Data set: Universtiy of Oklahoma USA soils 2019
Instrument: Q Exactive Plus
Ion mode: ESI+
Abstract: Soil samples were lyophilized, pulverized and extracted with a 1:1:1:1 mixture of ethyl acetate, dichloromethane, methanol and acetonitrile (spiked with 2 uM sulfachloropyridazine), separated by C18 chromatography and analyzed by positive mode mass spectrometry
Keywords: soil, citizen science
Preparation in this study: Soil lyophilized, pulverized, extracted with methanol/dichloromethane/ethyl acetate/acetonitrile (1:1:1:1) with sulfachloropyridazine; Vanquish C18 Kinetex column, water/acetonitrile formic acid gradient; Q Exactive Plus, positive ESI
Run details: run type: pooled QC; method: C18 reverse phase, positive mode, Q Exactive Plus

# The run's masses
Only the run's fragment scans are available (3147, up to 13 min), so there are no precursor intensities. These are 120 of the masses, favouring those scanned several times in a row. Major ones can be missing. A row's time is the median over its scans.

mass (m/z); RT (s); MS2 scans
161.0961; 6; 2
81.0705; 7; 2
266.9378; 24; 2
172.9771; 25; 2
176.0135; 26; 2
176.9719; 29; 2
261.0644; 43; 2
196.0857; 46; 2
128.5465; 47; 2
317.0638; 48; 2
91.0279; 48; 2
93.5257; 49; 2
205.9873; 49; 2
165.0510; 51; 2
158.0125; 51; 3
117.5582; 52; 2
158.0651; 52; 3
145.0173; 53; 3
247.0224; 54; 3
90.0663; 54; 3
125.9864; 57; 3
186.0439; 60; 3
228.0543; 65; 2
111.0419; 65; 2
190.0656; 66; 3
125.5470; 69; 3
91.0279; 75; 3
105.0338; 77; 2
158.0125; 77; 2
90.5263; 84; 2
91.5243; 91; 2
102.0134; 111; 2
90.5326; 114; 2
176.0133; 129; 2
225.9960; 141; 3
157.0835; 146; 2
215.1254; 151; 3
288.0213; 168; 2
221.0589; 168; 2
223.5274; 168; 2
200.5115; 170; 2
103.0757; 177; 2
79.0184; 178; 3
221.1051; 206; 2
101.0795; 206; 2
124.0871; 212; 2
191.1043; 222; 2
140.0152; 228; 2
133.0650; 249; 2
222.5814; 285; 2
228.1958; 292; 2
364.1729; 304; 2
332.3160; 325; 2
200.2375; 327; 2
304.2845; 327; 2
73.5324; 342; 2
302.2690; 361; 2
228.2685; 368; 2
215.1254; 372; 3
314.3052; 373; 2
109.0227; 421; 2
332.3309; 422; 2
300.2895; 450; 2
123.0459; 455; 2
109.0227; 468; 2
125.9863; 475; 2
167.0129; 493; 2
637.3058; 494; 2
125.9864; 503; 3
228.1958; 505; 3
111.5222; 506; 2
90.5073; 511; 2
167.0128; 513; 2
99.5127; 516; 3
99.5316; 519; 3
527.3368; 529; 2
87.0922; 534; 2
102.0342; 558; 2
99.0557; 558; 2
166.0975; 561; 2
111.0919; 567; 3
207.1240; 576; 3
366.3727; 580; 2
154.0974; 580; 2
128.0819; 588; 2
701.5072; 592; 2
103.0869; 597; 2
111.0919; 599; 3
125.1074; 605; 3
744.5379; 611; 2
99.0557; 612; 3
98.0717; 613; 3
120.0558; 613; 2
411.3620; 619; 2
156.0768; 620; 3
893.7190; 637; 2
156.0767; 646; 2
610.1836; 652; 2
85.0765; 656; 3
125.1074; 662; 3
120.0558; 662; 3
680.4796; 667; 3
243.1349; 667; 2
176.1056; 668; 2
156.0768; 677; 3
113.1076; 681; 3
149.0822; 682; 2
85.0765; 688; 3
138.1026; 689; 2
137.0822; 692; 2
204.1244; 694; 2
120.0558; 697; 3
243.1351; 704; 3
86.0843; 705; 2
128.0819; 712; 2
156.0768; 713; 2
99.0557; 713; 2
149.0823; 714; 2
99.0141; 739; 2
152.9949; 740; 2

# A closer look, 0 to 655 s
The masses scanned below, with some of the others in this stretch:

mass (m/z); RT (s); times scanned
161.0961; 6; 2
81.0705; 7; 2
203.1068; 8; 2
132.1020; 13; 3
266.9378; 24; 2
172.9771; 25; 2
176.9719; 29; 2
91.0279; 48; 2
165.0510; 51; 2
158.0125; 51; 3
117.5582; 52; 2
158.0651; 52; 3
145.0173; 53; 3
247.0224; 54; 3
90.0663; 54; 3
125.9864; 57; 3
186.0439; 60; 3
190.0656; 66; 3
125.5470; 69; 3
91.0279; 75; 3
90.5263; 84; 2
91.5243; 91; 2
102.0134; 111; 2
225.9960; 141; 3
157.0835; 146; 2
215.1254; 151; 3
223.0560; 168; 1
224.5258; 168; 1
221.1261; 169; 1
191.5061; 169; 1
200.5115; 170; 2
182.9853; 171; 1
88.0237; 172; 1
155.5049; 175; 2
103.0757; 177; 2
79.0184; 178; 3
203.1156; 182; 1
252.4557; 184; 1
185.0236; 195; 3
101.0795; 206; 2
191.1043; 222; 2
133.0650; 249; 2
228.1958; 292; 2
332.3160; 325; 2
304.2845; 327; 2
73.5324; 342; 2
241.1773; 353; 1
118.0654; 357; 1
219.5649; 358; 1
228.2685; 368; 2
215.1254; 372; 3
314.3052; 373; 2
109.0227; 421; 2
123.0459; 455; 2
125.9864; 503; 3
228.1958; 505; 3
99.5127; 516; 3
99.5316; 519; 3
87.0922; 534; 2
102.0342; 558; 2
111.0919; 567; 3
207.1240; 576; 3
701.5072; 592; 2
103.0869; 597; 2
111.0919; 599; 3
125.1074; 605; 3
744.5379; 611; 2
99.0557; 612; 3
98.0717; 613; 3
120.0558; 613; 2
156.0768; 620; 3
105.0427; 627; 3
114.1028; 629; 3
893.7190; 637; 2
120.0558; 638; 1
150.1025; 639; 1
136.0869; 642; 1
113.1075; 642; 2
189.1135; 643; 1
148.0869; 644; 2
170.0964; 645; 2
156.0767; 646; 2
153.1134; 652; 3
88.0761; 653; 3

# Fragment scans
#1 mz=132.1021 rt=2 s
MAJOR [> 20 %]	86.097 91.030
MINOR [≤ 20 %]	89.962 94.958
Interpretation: Likely formula C6H13NO2 ([M+H]+, ion C6H14NO2+). (p = 0.98).
Peaks:
  86.097: C5H12N+ (CH2O2 lost)
Candidates for C6H13NO2 [M+H]+, with the chance of each:
  Isoleucine, CCC(C)C(N)C(=O)O: 0.27
  Leucine, CC(C)CC(N)C(=O)O: 0.06
  something else: 0.67

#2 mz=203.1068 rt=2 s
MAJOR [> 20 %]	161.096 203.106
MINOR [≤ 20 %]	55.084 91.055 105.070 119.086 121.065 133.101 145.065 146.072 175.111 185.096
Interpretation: The ion is C13H15O2+. (p = 1.00).
Peaks:
  105.070: C8H9+ (C5H6O2 lost)
  121.065: C8H9O+ (C5H6O lost)
  133.101: C10H13+ (C3H2O2 lost)
  161.096: C11H13O+ (C2H2O lost)
  185.096: C13H13O+ (H2O lost)
  203.106: C13H15O2+ precursor

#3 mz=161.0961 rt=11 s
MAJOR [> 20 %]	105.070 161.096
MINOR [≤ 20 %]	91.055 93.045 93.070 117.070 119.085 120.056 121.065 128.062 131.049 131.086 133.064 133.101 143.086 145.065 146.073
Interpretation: The ion is C11H13O+. (p = 1.00).
Peaks:
  91.055: C7H7+ (C4H6O lost)
  93.070: C7H9+ (C4H4O lost)
  105.070: C8H9+ (C3H4O lost)
  119.085: C9H11+ (C2H2O lost)
  121.065: C8H9O+ (C3H4 lost)
  131.049: C9H7O+ (C2H6 lost)
  133.064: C9H9O+ (C2H4 lost)
  133.101: C10H13+ (CO lost)
  143.086: C11H11+ (H2O lost)
  145.065: C10H9O+ (CH4 lost)
  146.073: C10H10O+•
  161.096: C11H13O+ precursor

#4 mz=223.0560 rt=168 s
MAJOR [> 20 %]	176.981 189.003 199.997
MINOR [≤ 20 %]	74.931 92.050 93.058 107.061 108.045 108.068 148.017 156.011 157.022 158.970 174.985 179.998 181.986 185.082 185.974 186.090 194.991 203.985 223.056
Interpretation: No formula scored well. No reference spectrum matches.

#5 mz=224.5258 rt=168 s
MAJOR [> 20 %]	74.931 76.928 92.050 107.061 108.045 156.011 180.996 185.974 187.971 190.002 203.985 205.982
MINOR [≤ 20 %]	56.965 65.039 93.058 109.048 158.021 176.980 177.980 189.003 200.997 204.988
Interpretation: No formula scored well. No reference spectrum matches.

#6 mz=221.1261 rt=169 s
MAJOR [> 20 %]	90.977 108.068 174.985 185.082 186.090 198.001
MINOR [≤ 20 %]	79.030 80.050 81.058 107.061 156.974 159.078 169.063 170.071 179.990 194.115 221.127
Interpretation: Neutral losses: H2O + NH3 to 186.090. No formula scored well. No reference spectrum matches.

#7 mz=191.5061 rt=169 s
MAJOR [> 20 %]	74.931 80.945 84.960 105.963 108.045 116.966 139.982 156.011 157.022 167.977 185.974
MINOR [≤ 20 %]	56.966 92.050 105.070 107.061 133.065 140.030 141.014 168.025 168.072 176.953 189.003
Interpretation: No formula scored well. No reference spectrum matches.

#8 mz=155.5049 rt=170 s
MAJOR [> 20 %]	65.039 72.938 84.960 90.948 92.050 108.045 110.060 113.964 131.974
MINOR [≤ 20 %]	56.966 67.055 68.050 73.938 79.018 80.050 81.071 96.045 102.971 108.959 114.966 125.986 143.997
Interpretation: Likely inorganic or metal-containing ion. This scan alone may not settle the call. (p = 0.78)

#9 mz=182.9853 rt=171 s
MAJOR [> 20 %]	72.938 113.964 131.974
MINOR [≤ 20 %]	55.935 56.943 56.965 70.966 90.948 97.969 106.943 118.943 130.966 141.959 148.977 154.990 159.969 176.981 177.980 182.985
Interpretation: Likely inorganic or metal-containing ion. (p = 0.80)

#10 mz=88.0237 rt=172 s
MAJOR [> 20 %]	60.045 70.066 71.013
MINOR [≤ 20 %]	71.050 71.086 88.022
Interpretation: No formula scored well. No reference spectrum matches.

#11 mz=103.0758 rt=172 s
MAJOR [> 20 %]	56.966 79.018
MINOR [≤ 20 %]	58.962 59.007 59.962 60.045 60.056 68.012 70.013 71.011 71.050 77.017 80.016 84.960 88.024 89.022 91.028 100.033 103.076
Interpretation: Fragments with one fitting formula: 71.050 C4H7O+. No formula scored well. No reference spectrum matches.

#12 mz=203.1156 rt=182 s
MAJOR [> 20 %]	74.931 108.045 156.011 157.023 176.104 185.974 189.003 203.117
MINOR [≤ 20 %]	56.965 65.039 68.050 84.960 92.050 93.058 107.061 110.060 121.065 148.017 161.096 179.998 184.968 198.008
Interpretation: Best ion formula, uncertain: C10H16N2NaO+. This spectrum alone may not be enough to confirm it. Much of the strong signal is not assigned to this ion.

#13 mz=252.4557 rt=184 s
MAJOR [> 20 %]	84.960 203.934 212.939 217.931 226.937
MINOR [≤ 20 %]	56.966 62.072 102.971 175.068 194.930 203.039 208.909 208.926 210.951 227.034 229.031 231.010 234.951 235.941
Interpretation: Likely inorganic or metal-containing ion. (p = 0.80)

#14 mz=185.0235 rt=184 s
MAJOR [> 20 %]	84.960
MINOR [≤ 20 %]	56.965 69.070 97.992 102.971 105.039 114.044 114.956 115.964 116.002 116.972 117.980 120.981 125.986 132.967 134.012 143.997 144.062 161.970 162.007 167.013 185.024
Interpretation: Likely calcium adduct ion: CaC5H9N2O3+. (p = 0.93)

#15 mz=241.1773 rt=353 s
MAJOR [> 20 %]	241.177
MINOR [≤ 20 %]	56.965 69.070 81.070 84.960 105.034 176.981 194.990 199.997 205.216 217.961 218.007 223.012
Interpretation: No formula scored well. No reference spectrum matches.

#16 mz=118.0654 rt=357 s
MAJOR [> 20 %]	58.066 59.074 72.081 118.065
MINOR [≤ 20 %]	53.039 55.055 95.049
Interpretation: The ion is C8H8N+.

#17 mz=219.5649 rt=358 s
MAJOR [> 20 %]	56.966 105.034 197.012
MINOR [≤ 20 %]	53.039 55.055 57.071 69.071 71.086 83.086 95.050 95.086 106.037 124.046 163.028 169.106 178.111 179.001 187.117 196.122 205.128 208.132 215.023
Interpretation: No formula scored well. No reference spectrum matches.

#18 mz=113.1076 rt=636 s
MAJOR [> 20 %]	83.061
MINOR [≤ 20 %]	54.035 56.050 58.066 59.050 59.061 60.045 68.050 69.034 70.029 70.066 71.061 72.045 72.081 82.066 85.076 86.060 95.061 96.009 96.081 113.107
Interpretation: Likely formula C6H12N2 ([M+H]+, ion C6H13N2+). (p = 0.96).
Peaks:
  54.035: C3H4N+ (C3H9N lost)
  70.066: C4H8N+ (C2H5N lost)
  83.061: C4H7N2+ (C2H6 lost)
  96.081: C6H10N+ (NH3 lost)
  113.107: C6H13N2+ precursor

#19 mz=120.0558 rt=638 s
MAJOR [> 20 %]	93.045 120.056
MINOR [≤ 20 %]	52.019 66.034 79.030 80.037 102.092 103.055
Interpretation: The ion is C6H6N3+. (p = 1.00).
Peaks:
  52.019: C3H2N+ (C3H4N2 lost)
  66.034: C4H4N+ (C2H2N2 lost)
  79.030: C4H3N2+ (C2H3N lost)
  80.037: C4H4N2+•
  93.045: C5H5N2+ (HCN lost)
  120.056: C6H6N3+ precursor

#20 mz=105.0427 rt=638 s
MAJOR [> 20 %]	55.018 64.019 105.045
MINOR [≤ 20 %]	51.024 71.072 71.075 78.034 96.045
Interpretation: The ion is C6H5N2+. (p = 0.91).
Peaks:
  64.019: C4H2N+ (C2H3N lost)
  105.045: C6H5N2+ precursor

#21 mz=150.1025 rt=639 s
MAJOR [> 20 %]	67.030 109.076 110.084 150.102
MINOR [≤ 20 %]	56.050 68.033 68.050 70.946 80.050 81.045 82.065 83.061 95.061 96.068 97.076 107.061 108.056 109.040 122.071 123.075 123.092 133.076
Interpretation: The ion is C8H12N3+. (p = 0.97).
Peaks:
  56.050: C3H6N+ (C5H6N2 lost)
  67.030: C3H3N2+ (C5H9N lost)
  68.050: C4H6N+ (C4H6N2 lost)
  80.050: C5H6N+ (C3H6N2 lost)
  81.045: C4H5N2+ (C4H7N lost)
  82.065: C5H8N+ (C3H4N2 lost)
  83.061: C4H7N2+ (C4H5N lost)
  95.061: C5H7N2+ (C3H5N lost)
  97.076: C5H9N2+ (C3H3N lost)
  107.061: C6H7N2+ (C2H5N lost)
  108.056: C5H6N3+ (C3H6 lost)
  109.076: C6H9N2+ (C2H3N lost)
  122.071: C6H8N3+ (C2H4 lost)
  123.092: C7H11N2+ (HCN lost)
  133.076: C8H9N2+ (NH3 lost)
  150.102: C8H12N3+ precursor

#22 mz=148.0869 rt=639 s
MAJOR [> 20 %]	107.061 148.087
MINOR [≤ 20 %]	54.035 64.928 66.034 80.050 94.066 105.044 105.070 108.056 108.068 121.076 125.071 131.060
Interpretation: The ion is C8H10N3+. (p = 1.00).
Peaks:
  66.034: C4H4N+ (C4H6N2 lost)
  80.050: C5H6N+ (C3H4N2 lost)
  107.061: C6H7N2+ (C2H3N lost)
  121.076: C7H9N2+ (HCN lost)
  131.060: C8H7N2+ (NH3 lost)
  148.087: C8H10N3+ precursor

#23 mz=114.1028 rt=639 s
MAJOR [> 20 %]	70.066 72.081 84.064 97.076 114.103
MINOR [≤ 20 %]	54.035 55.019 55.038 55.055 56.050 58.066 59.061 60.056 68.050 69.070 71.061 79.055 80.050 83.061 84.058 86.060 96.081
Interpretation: The ion is C5H12N3+. (p = 0.99).
Peaks:
  55.055: C4H7+ (CH5N3 lost)
  56.050: C3H6N+ (C2H6N2 lost)
  58.066: C3H8N+ (C2H4N2 lost)
  59.061: C2H7N2+ (C3H5N lost)
  68.050: C4H6N+ (CH6N2 lost)
  70.066: C4H8N+ (CH4N2 lost)
  71.061: C3H7N2+ (C2H5N lost)
  72.081: C4H10N+ (CH2N2 lost)
  83.061: C4H7N2+ (CH5N lost)
  97.076: C5H9N2+ (NH3 lost)
  114.103: C5H12N3+ precursor

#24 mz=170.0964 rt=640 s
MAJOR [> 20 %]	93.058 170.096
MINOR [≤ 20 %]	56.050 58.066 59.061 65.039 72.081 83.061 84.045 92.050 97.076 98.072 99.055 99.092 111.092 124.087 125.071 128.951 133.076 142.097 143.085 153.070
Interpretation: The ion is C12H12N+. (p = 1.00).
Peaks:
  56.050: C3H6N+ (C9H6 lost)
  92.050: C6H6N+ (C6H6 lost)
  93.058: C6H7N+•
  153.070: C12H9+ (NH3 lost)
  170.096: C12H12N+ precursor

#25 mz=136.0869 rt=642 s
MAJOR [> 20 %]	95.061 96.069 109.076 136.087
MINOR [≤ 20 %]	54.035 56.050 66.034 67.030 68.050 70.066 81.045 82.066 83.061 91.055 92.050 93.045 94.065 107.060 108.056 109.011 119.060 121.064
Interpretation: The ion is C7H10N3+. (p = 1.00).
Peaks:
  54.035: C3H4N+ (C4H6N2 lost)
  56.050: C3H6N+ (C4H4N2 lost)
  68.050: C4H6N+ (C3H4N2 lost)
  81.045: C4H5N2+ (C3H5N lost)
  93.045: C5H5N2+ (C2H5N lost)
  95.061: C5H7N2+ (C2H3N lost)
  107.060: C6H7N2+ (CH3N lost)
  108.056: C5H6N3+ (C2H4 lost)
  109.076: C6H9N2+ (HCN lost)
  119.060: C7H7N2+ (NH3 lost)
  136.087: C7H10N3+ precursor

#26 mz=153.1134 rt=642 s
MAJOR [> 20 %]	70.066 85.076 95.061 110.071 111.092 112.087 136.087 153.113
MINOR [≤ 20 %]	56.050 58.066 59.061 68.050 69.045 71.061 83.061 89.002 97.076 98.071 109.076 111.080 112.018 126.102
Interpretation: The ion is C7H13N4+. (p = 1.00).
Peaks:
  56.050: C3H6N+ (C4H7N3 lost)
  58.066: C3H8N+ (C4H5N3 lost)
  59.061: C2H7N2+ (C5H6N2 lost)
  68.050: C4H6N+ (C3H7N3 lost)
  69.045: C3H5N2+ (C4H8N2 lost)
  70.066: C4H8N+ (C3H5N3 lost)
  71.061: C3H7N2+ (C4H6N2 lost)
  83.061: C4H7N2+ (C3H6N2 lost)
  85.076: C4H9N2+ (C3H4N2 lost)
  95.061: C5H7N2+ (C2H6N2 lost)
  97.076: C5H9N2+ (C2H4N2 lost)
  109.076: C6H9N2+ (CH4N2 lost)
  110.071: C5H8N3+ (C2H5N lost)
  111.092: C6H11N2+ (CH2N2 lost)
  112.087: C5H10N3+ (C2H3N lost)
  126.102: C6H12N3+ (HCN lost)
  136.087: C7H10N3+ (NH3 lost)
  153.113: C7H13N4+ precursor

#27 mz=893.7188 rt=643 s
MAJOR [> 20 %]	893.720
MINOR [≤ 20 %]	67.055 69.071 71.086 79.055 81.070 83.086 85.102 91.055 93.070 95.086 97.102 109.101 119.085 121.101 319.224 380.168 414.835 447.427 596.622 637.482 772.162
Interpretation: Best ion formula, uncertain: C55H98NaO7+.
Peaks:
  67.055: C5H7+
  69.071: C5H9+
  71.086: C5H11+
  79.055: C6H7+
  81.070: C6H9+
  83.086: C6H11+
  85.102: C6H13+
  91.055: C7H7+
  93.070: C7H9+
  95.086: C7H11+
  97.102: C7H13+
  109.101: C8H13+
  119.085: C9H11+
  121.101: C9H13+
  319.224: C18H32NaO3+
  637.482: C39H66NaO5+
  893.720: C55H98NaO7+ precursor

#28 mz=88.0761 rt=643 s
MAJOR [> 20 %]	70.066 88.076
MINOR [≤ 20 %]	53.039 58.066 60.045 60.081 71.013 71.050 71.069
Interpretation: The ion is C4H10NO+. (p = 1.00).
Peaks:
  58.066: C3H8N+ (CH2O lost)
  60.045: C2H6NO+ (C2H4 lost)
  70.066: C4H8N+ (H2O lost)
  71.050: C4H7O+ (NH3 lost)
  88.076: C4H10NO+ precursor

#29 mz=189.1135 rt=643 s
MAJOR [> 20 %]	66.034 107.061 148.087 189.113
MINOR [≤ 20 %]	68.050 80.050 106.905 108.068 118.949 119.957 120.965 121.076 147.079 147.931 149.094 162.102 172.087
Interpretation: The ion is C10H13N4+. (p = 0.99).
Peaks:
  66.034: C4H4N+ (C6H9N3 lost)
  80.050: C5H6N+ (C5H7N3 lost)
  107.061: C6H7N2+ (C4H6N2 lost)
  121.076: C7H9N2+ (C3H4N2 lost)
  148.087: C8H10N3+ (C2H3N lost)
  162.102: C9H12N3+ (HCN lost)
  172.087: C10H10N3+ (NH3 lost)
  189.113: C10H13N4+ precursor

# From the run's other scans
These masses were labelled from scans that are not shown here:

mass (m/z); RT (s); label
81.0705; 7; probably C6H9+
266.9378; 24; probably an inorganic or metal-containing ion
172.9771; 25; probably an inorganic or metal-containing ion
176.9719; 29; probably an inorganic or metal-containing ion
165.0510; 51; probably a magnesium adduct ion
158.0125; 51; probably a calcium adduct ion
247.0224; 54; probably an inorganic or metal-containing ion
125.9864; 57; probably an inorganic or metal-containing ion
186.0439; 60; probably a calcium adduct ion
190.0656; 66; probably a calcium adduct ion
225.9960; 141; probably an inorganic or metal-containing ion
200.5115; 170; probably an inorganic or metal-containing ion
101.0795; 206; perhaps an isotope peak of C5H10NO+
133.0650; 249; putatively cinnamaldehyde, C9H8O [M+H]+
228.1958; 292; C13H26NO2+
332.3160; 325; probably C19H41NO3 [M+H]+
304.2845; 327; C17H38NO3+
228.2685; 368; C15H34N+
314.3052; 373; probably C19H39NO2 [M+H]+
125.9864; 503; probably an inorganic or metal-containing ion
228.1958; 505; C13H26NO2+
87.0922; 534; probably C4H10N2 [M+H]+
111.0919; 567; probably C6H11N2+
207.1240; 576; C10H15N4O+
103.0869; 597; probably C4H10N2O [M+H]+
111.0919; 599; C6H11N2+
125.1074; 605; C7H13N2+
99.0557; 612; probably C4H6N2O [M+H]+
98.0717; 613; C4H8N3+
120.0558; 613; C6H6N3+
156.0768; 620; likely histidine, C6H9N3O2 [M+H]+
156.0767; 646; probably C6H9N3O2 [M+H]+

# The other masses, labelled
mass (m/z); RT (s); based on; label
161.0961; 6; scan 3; C11H13O+
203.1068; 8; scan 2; C13H15O2+
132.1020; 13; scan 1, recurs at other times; probably C6H13NO2 [M+H]+ (perhaps background, or a peak's tail)
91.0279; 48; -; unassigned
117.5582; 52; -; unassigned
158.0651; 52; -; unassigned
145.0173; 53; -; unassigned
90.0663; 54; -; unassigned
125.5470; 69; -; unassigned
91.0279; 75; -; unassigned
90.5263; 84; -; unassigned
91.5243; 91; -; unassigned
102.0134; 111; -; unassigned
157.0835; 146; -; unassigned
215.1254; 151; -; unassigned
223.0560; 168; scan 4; unassigned
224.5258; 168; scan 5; unassigned
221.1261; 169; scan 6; unassigned
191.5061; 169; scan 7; unassigned
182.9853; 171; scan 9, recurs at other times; probably an inorganic or metal-containing ion (perhaps background, or a peak's tail)
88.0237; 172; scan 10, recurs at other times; unassigned (perhaps background, or a peak's tail)
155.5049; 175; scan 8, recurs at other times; probably an inorganic or metal-containing ion (perhaps background, or a peak's tail)
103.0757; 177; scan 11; unassigned
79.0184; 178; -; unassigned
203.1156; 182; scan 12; tentatively C10H16N2NaO+ (the spectrum may be mixed)
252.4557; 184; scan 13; probably an inorganic or metal-containing ion
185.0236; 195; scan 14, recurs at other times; probably a calcium adduct ion (perhaps background, or a peak's tail)
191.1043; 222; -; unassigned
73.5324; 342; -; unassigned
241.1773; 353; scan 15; unassigned
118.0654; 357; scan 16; probably C8H8N+
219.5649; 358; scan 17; unassigned
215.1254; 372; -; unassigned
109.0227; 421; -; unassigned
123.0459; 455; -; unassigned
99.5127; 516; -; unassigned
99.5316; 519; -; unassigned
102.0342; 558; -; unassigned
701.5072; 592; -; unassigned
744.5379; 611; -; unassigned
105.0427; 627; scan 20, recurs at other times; C6H5N2+ (perhaps background, or a peak's tail)
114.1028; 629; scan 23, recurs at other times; C5H12N3+ (perhaps background, or a peak's tail)
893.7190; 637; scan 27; tentatively C55H98NaO7+
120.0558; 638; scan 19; C6H6N3+
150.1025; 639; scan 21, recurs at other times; C8H12N3+ (perhaps background, or a peak's tail)
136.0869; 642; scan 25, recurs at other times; C7H10N3+ (perhaps background, or a peak's tail)
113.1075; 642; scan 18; probably C6H12N2 [M+H]+
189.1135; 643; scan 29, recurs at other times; C10H13N4+ (perhaps background, or a peak's tail)
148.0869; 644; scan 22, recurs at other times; C8H10N3+ (perhaps background, or a peak's tail)
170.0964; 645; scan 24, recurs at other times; C12H12N+ (perhaps background, or a peak's tail)
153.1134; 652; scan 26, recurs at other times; C7H13N4+ (perhaps background, or a peak's tail)
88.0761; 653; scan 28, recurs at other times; C4H10NO+ (perhaps background, or a peak's tail)